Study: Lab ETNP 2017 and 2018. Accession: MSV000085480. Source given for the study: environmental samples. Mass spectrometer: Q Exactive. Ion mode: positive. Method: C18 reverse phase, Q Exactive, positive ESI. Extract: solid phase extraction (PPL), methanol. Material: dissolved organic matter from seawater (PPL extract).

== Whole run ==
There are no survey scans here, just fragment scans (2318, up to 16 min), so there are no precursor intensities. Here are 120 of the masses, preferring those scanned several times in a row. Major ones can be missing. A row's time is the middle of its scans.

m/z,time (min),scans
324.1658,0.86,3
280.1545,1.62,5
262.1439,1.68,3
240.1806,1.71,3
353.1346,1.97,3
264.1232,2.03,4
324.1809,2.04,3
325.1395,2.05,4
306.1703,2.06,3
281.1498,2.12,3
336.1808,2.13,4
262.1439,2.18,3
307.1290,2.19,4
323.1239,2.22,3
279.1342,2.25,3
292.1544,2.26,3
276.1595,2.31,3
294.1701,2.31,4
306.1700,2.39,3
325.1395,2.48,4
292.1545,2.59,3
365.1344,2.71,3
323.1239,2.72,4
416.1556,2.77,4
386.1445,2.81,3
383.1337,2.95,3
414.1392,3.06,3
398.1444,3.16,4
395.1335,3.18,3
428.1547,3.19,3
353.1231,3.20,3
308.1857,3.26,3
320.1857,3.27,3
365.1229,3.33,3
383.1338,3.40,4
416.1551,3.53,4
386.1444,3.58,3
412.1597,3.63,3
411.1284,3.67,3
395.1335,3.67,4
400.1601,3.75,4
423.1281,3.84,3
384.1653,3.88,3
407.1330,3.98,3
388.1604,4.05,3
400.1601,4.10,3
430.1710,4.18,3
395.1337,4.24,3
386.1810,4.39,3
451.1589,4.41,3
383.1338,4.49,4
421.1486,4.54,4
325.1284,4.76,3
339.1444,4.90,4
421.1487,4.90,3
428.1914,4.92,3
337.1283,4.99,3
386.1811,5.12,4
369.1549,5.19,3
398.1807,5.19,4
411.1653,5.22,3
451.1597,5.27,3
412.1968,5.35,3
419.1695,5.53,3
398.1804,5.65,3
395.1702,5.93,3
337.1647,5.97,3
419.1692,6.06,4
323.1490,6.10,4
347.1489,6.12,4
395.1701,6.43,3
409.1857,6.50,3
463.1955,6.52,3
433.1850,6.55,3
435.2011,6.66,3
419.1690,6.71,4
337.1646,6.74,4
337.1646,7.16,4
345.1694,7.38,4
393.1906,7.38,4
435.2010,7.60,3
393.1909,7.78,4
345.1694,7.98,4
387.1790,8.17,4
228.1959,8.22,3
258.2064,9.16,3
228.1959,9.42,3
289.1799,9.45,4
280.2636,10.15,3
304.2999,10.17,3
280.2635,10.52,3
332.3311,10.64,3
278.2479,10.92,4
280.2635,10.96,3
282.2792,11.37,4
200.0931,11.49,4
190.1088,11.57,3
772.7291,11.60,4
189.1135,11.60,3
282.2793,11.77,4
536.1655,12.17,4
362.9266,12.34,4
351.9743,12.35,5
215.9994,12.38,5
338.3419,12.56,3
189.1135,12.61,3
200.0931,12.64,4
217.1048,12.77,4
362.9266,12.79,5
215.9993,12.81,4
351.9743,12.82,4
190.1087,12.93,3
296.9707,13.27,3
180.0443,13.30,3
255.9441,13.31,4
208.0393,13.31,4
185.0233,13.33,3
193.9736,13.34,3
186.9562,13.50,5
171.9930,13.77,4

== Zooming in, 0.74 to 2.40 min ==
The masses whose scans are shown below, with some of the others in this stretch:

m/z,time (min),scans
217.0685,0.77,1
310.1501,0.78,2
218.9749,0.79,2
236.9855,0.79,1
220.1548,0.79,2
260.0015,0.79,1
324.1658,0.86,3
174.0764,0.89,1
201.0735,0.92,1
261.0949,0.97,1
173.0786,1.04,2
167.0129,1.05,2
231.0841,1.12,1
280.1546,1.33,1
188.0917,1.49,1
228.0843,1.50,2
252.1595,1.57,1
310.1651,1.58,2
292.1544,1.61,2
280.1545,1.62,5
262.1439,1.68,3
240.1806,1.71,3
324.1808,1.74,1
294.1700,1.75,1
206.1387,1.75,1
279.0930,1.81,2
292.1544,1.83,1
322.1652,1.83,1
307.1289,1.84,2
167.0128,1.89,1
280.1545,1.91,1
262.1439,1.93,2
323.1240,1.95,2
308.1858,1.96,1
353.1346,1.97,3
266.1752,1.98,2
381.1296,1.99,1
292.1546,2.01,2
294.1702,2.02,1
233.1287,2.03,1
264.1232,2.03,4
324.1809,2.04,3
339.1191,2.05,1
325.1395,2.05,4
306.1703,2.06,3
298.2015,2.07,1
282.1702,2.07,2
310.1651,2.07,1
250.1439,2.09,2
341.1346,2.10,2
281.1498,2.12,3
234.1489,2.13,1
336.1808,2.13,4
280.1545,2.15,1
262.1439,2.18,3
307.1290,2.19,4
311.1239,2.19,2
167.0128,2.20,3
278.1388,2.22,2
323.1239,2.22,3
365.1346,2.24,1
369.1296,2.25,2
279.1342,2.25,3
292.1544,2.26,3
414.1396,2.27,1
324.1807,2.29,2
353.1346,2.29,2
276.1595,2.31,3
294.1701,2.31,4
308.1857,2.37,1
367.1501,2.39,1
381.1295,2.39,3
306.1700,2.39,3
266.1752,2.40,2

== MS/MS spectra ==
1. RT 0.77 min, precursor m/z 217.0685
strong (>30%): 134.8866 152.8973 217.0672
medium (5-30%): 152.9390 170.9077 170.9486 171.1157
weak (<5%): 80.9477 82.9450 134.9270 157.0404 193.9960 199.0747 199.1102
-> Reads as inorganic or metal-containing ion. This scan alone may not settle the call.

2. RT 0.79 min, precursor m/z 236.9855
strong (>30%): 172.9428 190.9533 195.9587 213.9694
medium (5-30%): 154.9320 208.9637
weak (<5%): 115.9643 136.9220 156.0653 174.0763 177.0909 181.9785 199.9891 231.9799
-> Reads as inorganic or metal-containing ion.

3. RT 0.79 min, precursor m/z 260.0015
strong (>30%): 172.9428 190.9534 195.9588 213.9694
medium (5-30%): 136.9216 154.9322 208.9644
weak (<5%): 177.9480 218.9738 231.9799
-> Reads as inorganic or metal-containing ion.

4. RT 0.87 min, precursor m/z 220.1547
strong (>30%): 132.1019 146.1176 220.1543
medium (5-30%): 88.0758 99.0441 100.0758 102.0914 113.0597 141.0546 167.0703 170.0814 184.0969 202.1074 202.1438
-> C10H22NO4+; most likely C10H21NO4 as [M+H]+. No structure assigned.
Peak assignments: 220.1543 precursor; 202.1438 C10H20NO3+ loss of H2O; 146.1176 C7H16NO2+ loss of C3H6O2; 132.1019 C6H14NO2+ loss of C4H8O2; 113.0597 C6H9O2+; 102.0914 C5H12NO+ loss of C5H10O3; 100.0758 C5H10NO+ loss of C5H12O3; 99.0441 C5H7O2+; 88.0758 C4H10NO+ loss of C6H12O3

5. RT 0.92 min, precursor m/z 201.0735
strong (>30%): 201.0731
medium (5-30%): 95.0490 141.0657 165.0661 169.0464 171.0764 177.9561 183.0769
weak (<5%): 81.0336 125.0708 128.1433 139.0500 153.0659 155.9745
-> Best ion formula, uncertain: C7H14NaO5+. This ion alone may not settle the call.

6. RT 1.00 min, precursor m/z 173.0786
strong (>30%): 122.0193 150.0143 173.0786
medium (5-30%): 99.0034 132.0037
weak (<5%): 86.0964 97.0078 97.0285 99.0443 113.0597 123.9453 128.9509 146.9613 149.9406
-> Best ion formula, uncertain: C6H14NaO4+.

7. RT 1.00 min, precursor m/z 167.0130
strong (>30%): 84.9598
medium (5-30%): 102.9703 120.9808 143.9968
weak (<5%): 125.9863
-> Reads as inorganic or metal-containing ion.

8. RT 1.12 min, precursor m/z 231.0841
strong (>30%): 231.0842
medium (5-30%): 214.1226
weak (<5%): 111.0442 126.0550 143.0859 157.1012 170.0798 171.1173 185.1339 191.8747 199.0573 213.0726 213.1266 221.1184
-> Ion formula C8H16NaO6+; adduct and structure open. This scan alone may not settle the call.

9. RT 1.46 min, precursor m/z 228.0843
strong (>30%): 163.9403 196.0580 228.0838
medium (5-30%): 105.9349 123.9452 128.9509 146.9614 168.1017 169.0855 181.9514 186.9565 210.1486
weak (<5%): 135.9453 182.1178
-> Best ion formula, uncertain: C8H15NNaO5+.
Peak assignments: 228.0838 precursor; 196.0580 C7H11NNaO4+ loss of CH4O

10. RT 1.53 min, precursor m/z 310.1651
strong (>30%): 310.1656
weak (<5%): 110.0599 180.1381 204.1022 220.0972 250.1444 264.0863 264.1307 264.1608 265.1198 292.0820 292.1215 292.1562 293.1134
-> Ion formula C16H24NO5+; adduct and structure open. This ion alone may not settle the call.

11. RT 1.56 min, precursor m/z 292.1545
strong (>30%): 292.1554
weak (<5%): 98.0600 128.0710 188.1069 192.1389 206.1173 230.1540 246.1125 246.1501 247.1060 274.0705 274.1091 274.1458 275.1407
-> Best ion formula, uncertain: C16H22NO4+.

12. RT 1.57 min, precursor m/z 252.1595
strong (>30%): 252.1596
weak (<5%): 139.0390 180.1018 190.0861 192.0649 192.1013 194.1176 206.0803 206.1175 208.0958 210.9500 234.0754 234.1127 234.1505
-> Best ion formula, uncertain: C14H22NO3+.

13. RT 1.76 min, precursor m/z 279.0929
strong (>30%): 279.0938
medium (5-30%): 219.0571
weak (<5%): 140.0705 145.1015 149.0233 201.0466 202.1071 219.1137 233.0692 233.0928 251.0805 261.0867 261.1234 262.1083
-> Best ion formula, uncertain: C18H16OP+.

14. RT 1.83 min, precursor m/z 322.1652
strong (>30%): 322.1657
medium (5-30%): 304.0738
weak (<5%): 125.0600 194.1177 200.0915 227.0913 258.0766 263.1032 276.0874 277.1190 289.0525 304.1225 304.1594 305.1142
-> Ion formula C17H24NO5+; adduct and structure open. This scan alone may not settle the call.

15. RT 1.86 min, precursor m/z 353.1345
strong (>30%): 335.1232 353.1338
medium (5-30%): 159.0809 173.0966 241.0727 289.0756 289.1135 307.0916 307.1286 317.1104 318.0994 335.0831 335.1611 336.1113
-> Best ion formula, uncertain: C16H21N2O7+.
Peak assignments: 353.1338 precursor; 335.1232 C16H19N2O6+ loss of H2O; 307.1286 C15H19N2O5+ loss of CH2O2; 241.0727 C14H11NO3+•; 173.0966 C12H13O+ loss of C4H8N2O6; 159.0809 C11H11O+ loss of C5H10N2O6

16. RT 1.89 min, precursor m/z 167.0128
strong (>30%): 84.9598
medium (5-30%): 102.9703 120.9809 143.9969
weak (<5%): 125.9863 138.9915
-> Reads as inorganic or metal-containing ion.

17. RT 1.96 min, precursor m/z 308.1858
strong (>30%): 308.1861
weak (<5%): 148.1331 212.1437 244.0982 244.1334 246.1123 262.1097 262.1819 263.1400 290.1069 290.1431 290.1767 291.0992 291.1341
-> C17H26NO4+; most likely C17H25NO4 as [M+H]+. No structure assigned.

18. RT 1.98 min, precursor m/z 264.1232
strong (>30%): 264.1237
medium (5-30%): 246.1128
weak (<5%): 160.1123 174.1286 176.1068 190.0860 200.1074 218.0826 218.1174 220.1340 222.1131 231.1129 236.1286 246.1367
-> C14H18NO4+; most likely C14H17NO4 as [M+H]+. No structure assigned.
Peak assignments: 264.1237 precursor; 246.1128 C14H16NO3+ loss of H2O; 236.1286 C13H18NO3+ loss of CO; 222.1131 C12H16NO3+ loss of C2H2O; 220.1340 C13H18NO2+ loss of CO2; 218.1174 C13H16NO2+ loss of CH2O2; 200.1074 C13H14NO+ loss of CH2O2 + H2O; 190.0860 C11H12NO2+ loss of C3H6O2; 176.1068 C11H14NO+ loss of C3H4O3; 174.1286 C12H16N+ loss of C2H2O4; 160.1123 C11H14N+ loss of C3H4O4

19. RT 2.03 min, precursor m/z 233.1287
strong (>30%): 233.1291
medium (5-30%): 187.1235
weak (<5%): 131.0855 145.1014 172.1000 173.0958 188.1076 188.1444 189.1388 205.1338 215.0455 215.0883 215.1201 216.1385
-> C13H17N2O2+; most likely C13H16N2O2 as [M+H]+. No structure assigned.
Peak assignments: 233.1291 precursor; 205.1338 C12H17N2O+ loss of CO; 189.1388 C12H17N2+ loss of CO2; 188.1076 C12H14NO+ loss of CH3NO; 187.1235 C12H15N2+ loss of CH2O2; 173.0958 C12H13O+ loss of CH4N2O; 145.1014 C11H13+ loss of C2H4N2O2; 131.0855 C10H11+ loss of C3H6N2O2

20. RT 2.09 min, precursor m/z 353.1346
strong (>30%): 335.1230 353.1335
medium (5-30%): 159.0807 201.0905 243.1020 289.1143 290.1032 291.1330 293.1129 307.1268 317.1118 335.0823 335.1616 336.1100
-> Best ion formula, uncertain: C16H21N2O7+.
Peak assignments: 353.1335 precursor; 335.1230 C16H19N2O6+ loss of H2O; 293.1129 C14H17N2O5+ loss of C2H4O2; 290.1032 C15H16NO5+ loss of CH5NO2; 243.1020 C15H15O3+ loss of CH6N2O4; 201.0905 C13H13O2+ loss of C3H8N2O5; 159.0807 C11H11O+ loss of C5H10N2O6

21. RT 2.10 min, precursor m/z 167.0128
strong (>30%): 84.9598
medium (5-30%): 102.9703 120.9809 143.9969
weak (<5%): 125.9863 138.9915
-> Reads as inorganic or metal-containing ion.

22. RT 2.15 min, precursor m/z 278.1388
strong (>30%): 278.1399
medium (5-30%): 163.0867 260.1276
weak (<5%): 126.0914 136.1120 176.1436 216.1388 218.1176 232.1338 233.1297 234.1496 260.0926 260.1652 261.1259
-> C15H20NO4+; most likely C15H19NO4 as [M+H]+. No structure assigned.
Peak assignments: 278.1399 precursor; 260.1276 C15H18NO3+ loss of H2O; 234.1496 C14H20NO2+ loss of CO2; 232.1338 C14H18NO2+ loss of CH2O2; 218.1176 C13H16NO2+ loss of C2H4O2; 216.1388 C14H18NO+ loss of CH2O3; 176.1436 C12H18N+ loss of C3H2O4; 136.1120 C9H14N+ loss of C6H6O4; 126.0914 C7H12NO+ loss of C8H8O3

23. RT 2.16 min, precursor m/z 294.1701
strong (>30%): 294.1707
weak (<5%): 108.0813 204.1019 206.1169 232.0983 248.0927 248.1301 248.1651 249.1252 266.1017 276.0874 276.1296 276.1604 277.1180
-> Best ion formula, uncertain: C16H24NO4+.
Peak assignments: 294.1707 precursor; 276.1604 C16H22NO3+ loss of H2O; 248.1651 C15H22NO2+ loss of CH2O2; 206.1169 C12H16NO2+ loss of C4H8O2; 204.1019 C12H14NO2+ loss of C4H10O2; 108.0813 C7H10N+ loss of C9H14O4

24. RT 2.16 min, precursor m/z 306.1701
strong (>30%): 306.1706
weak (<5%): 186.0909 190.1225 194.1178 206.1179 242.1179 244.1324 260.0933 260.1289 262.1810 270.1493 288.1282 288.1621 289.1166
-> Best ion formula, uncertain: C17H24NO4+.
Peak assignments: 306.1706 precursor; 270.1493 C17H20NO2+ loss of 2 H2O; 262.1810 C16H24NO2+ loss of CO2; 260.1289 C15H18NO3+ loss of C2H6O; 242.1179 C15H16NO2+; 206.1179 C12H16NO2+ loss of C5H8O2; 194.1178 C11H16NO2+ loss of C6H8O2; 190.1225 C12H16NO+ loss of C5H8O3; 186.0909 C12H12NO+ loss of C5H12O3

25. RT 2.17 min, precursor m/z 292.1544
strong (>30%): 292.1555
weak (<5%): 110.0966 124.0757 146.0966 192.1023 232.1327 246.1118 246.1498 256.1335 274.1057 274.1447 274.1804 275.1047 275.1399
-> C16H22NO4+; most likely C16H21NO4 as [M+H]+. No structure assigned. This scan alone may not settle the call.
Peak assignments: 292.1555 precursor; 274.1447 C16H20NO3+ loss of H2O; 256.1335 C16H18NO2+ loss of 2 H2O; 246.1498 C15H20NO2+ loss of CH2O2; 246.1118 C14H16NO3+ loss of C2H6O; 232.1327 C14H18NO2+ loss of C2H4O2; 192.1023 C11H14NO2+ loss of C5H8O2; 146.0966 C10H12N+ loss of C6H10O4; 124.0757 C7H10NO+ loss of C9H12O3; 110.0966 C7H12N+ loss of C9H10O4
Ranked candidates for C16H21NO4 [M+H]+: 4-cyano-4-(3,4-dimethoxyphenyl)-5-methylhexanoic acid, COc1ccc(C(C#N)(CCC(=O)O)C(C)C)cc1OC, p=0.15; not listed, p=0.85

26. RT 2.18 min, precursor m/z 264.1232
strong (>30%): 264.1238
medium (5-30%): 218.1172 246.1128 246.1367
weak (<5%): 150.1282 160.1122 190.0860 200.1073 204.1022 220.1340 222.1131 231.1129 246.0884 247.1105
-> C14H18NO4+; most likely C14H17NO4 as [M+H]+. No structure assigned.
Peak assignments: 264.1238 precursor; 246.1128 C14H16NO3+ loss of H2O; 246.0884 C14H14O4+•; 222.1131 C12H16NO3+ loss of C2H2O; 220.1340 C13H18NO2+ loss of CO2; 218.1172 C13H16NO2+ loss of CH2O2; 204.1022 C12H14NO2+ loss of C2H4O2; 200.1073 C13H14NO+ loss of CH2O2 + H2O; 190.0860 C11H12NO2+ loss of C3H6O2; 160.1122 C11H14N+ loss of C3H4O4; 150.1282 C10H16N+ loss of C4H2O4

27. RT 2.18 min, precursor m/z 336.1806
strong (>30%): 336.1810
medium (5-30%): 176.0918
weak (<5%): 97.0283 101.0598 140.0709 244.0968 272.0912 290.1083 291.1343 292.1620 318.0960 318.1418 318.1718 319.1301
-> Best ion formula, uncertain: C18H26NO5+. This scan alone may not settle the call.

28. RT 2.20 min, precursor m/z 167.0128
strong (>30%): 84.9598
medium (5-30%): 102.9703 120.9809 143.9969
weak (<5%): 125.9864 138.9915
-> Reads as inorganic or metal-containing ion.

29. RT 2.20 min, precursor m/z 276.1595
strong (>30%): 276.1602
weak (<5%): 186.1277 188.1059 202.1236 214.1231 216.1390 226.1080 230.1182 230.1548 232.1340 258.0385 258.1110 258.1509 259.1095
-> Ion formula C16H22NO3+; adduct and structure open.
Peak assignments: 276.1602 precursor; 232.1340 C14H18NO2+ loss of C2H4O; 230.1548 C15H20NO+ loss of CH2O2; 230.1182 C14H16NO2+ loss of C2H6O; 216.1390 C14H18NO+ loss of C2H4O2; 214.1231 C14H16NO+ loss of C2H6O2; 202.1236 C13H16NO+ loss of C3H6O2; 186.1277 C13H16N+ loss of C3H6O3
Ranked candidates for C16H21NO3 [M+H]+: Annotine, CC12CC34C5CCCN3CC=CC4(O)C1CC5OC2=O, p=0.14; CCc1c(C)n(CCCO)c2c(C(=O)O)c(C)ccc12, p=0.05; not listed, p=0.81

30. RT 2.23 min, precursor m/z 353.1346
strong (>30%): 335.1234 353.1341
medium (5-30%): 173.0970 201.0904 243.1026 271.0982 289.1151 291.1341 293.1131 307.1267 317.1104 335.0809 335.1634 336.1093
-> Best ion formula, uncertain: C16H21N2O7+.
Peak assignments: 353.1341 precursor; 335.1234 C16H19N2O6+ loss of H2O; 293.1131 C14H17N2O5+ loss of C2H4O2; 291.1341 C15H19N2O4+ loss of CH2O3; 289.1151 C12H19NO7+•; 243.1026 C15H15O3+ loss of CH6N2O4; 201.0904 C13H13O2+ loss of C3H8N2O5; 173.0970 C12H13O+ loss of C4H8N2O6

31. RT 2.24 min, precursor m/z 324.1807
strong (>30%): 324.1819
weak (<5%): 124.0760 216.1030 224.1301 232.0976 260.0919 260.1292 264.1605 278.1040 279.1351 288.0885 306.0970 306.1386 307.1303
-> Best ion formula, uncertain: C17H26NO5+. This scan alone may not settle the call.

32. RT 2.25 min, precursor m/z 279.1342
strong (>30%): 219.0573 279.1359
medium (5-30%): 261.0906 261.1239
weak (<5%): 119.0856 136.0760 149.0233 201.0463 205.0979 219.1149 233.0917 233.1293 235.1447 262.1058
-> Losses from the precursor: H2O to 261.1239. Small ions: 136.0760 C8H10NO+, 119.0856 C9H11+.

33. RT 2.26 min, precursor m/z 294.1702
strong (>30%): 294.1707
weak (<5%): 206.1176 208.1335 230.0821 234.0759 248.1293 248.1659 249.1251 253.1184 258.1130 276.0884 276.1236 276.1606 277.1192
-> Best ion formula, uncertain: C16H24NO4+.
Peak assignments: 294.1707 precursor; 276.1606 C16H22NO3+ loss of H2O; 248.1293 C14H18NO3+ loss of C2H6O; 208.1335 C12H18NO2+ loss of C4H6O2; 206.1176 C12H16NO2+ loss of C4H8O2

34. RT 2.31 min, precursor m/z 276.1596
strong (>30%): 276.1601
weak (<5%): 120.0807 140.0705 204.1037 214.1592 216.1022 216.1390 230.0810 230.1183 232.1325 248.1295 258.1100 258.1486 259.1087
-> Ion formula C16H22NO3+; adduct and structure open.
Peak assignments: 276.1601 precursor; 258.1486 C16H20NO2+ loss of H2O; 232.1325 C14H18NO2+ loss of C2H4O; 230.1183 C14H16NO2+ loss of C2H6O; 216.1390 C14H18NO+ loss of C2H4O2; 216.1022 C13H14NO2+ loss of C3H8O; 214.1592 C15H20N+ loss of CH2O3; 140.0705 C7H10NO2+ loss of C9H12O; 120.0807 C8H10N+ loss of C8H12O3
Ranked candidates for C16H21NO3 [M+H]+: Annotine, CC12CC34C5CCCN3CC=CC4(O)C1CC5OC2=O, p=0.10; O=C1CC2=C(CCCN3CCC4=CCC(O)CC423)CO1, p=0.09; Annotinine, CC1CC23C4CCCN2CC2OC2C13C1CC4OC1=O, p=0.05; not listed, p=0.76

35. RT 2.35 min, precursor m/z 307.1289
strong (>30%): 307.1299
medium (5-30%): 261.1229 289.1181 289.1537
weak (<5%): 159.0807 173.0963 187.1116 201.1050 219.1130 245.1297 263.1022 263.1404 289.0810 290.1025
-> Ion formula C15H19N2O5+; adduct and structure open.
Peak assignments: 307.1299 precursor; 290.1025 C15H16NO5+ loss of NH3; 289.1181 C15H17N2O4+ loss of H2O; 263.1022 C13H15N2O4+ loss of C2H4O; 261.1229 C14H17N2O3+ loss of CH2O2; 219.1130 C12H15N2O2+ loss of C3H4O3; 187.1116 C13H15O+ loss of C2H4N2O4; 173.0963 C12H13O+ loss of C3H6N2O4; 159.0807 C11H11O+ loss of C4H8N2O4

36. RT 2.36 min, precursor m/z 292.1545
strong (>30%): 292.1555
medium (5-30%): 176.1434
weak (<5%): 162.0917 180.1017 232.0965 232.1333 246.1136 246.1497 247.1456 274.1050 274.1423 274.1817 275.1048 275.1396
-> Ion formula C16H22NO4+; adduct and structure open.
Peak assignments: 292.1555 precursor; 246.1497 C15H20NO2+ loss of CH2O2; 246.1136 C14H16NO3+ loss of C2H6O; 232.1333 C14H18NO2+ loss of C2H4O2; 232.0965 C13H14NO3+ loss of C3H8O; 180.1017 C10H14NO2+ loss of C6H8O2; 176.1434 C12H18N+ loss of C4H4O4; 162.0917 C10H12NO+ loss of C6H10O3

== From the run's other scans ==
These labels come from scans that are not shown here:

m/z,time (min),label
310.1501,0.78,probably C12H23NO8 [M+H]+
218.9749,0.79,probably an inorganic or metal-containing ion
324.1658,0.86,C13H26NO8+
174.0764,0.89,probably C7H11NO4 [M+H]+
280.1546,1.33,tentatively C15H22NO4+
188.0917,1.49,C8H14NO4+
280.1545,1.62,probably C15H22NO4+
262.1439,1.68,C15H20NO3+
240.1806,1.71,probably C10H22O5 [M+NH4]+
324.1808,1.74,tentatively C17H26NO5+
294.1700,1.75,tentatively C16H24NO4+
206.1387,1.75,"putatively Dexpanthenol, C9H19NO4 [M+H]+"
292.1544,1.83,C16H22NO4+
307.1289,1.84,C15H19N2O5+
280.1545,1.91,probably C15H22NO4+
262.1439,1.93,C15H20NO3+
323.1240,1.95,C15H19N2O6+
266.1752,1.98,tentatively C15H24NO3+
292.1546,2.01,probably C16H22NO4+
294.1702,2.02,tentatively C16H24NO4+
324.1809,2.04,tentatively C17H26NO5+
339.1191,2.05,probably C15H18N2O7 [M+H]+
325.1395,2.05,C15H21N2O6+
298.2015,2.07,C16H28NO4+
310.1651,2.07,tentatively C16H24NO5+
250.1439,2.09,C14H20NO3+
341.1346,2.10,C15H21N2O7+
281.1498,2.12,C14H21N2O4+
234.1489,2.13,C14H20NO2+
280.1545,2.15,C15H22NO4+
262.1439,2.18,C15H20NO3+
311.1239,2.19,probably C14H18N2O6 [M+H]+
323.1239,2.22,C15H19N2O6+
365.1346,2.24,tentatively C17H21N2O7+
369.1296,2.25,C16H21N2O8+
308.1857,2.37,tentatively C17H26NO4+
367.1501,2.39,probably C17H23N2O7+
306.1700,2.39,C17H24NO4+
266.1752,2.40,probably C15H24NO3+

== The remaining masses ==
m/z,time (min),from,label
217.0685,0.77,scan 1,probably an inorganic or metal-containing ion
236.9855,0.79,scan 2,probably an inorganic or metal-containing ion
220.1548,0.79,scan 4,probably C10H21NO4 [M+H]+
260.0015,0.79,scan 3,probably an inorganic or metal-containing ion
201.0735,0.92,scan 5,tentatively C7H14NaO5+
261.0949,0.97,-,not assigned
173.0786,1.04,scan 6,tentatively C6H14NaO4+
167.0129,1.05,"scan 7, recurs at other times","probably an inorganic or metal-containing ion (perhaps background, or a peak's tail)"
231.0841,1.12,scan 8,probably C8H16NaO6+
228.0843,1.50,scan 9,tentatively C8H15NNaO5+
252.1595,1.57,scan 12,tentatively C14H22NO3+
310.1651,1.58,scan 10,probably C16H24NO5+
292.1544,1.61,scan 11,tentatively C16H22NO4+
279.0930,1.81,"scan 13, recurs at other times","tentatively C18H16OP+ (perhaps background, or a peak's tail)"
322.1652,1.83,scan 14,probably C17H24NO5+
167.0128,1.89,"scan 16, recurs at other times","probably an inorganic or metal-containing ion (perhaps background, or a peak's tail)"
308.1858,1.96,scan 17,probably C17H25NO4 [M+H]+
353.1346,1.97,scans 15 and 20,tentatively C16H21N2O7+
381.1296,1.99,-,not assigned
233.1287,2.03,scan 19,probably C13H16N2O2 [M+H]+
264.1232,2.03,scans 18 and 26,probably C14H17NO4 [M+H]+
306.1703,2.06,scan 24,tentatively C17H24NO4+
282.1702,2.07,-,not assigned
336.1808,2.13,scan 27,tentatively C18H26NO5+
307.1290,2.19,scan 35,C15H19N2O5+
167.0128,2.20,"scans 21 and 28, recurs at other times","probably an inorganic or metal-containing ion (perhaps background, or a peak's tail)"
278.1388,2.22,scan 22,probably C15H19NO4 [M+H]+
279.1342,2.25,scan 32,not assigned
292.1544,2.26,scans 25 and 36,probably C16H21NO4 [M+H]+
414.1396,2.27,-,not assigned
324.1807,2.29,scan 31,tentatively C17H26NO5+
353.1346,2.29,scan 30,tentatively C16H21N2O7+
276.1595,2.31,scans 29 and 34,C16H22NO3+
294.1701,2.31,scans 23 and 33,tentatively C16H24NO4+
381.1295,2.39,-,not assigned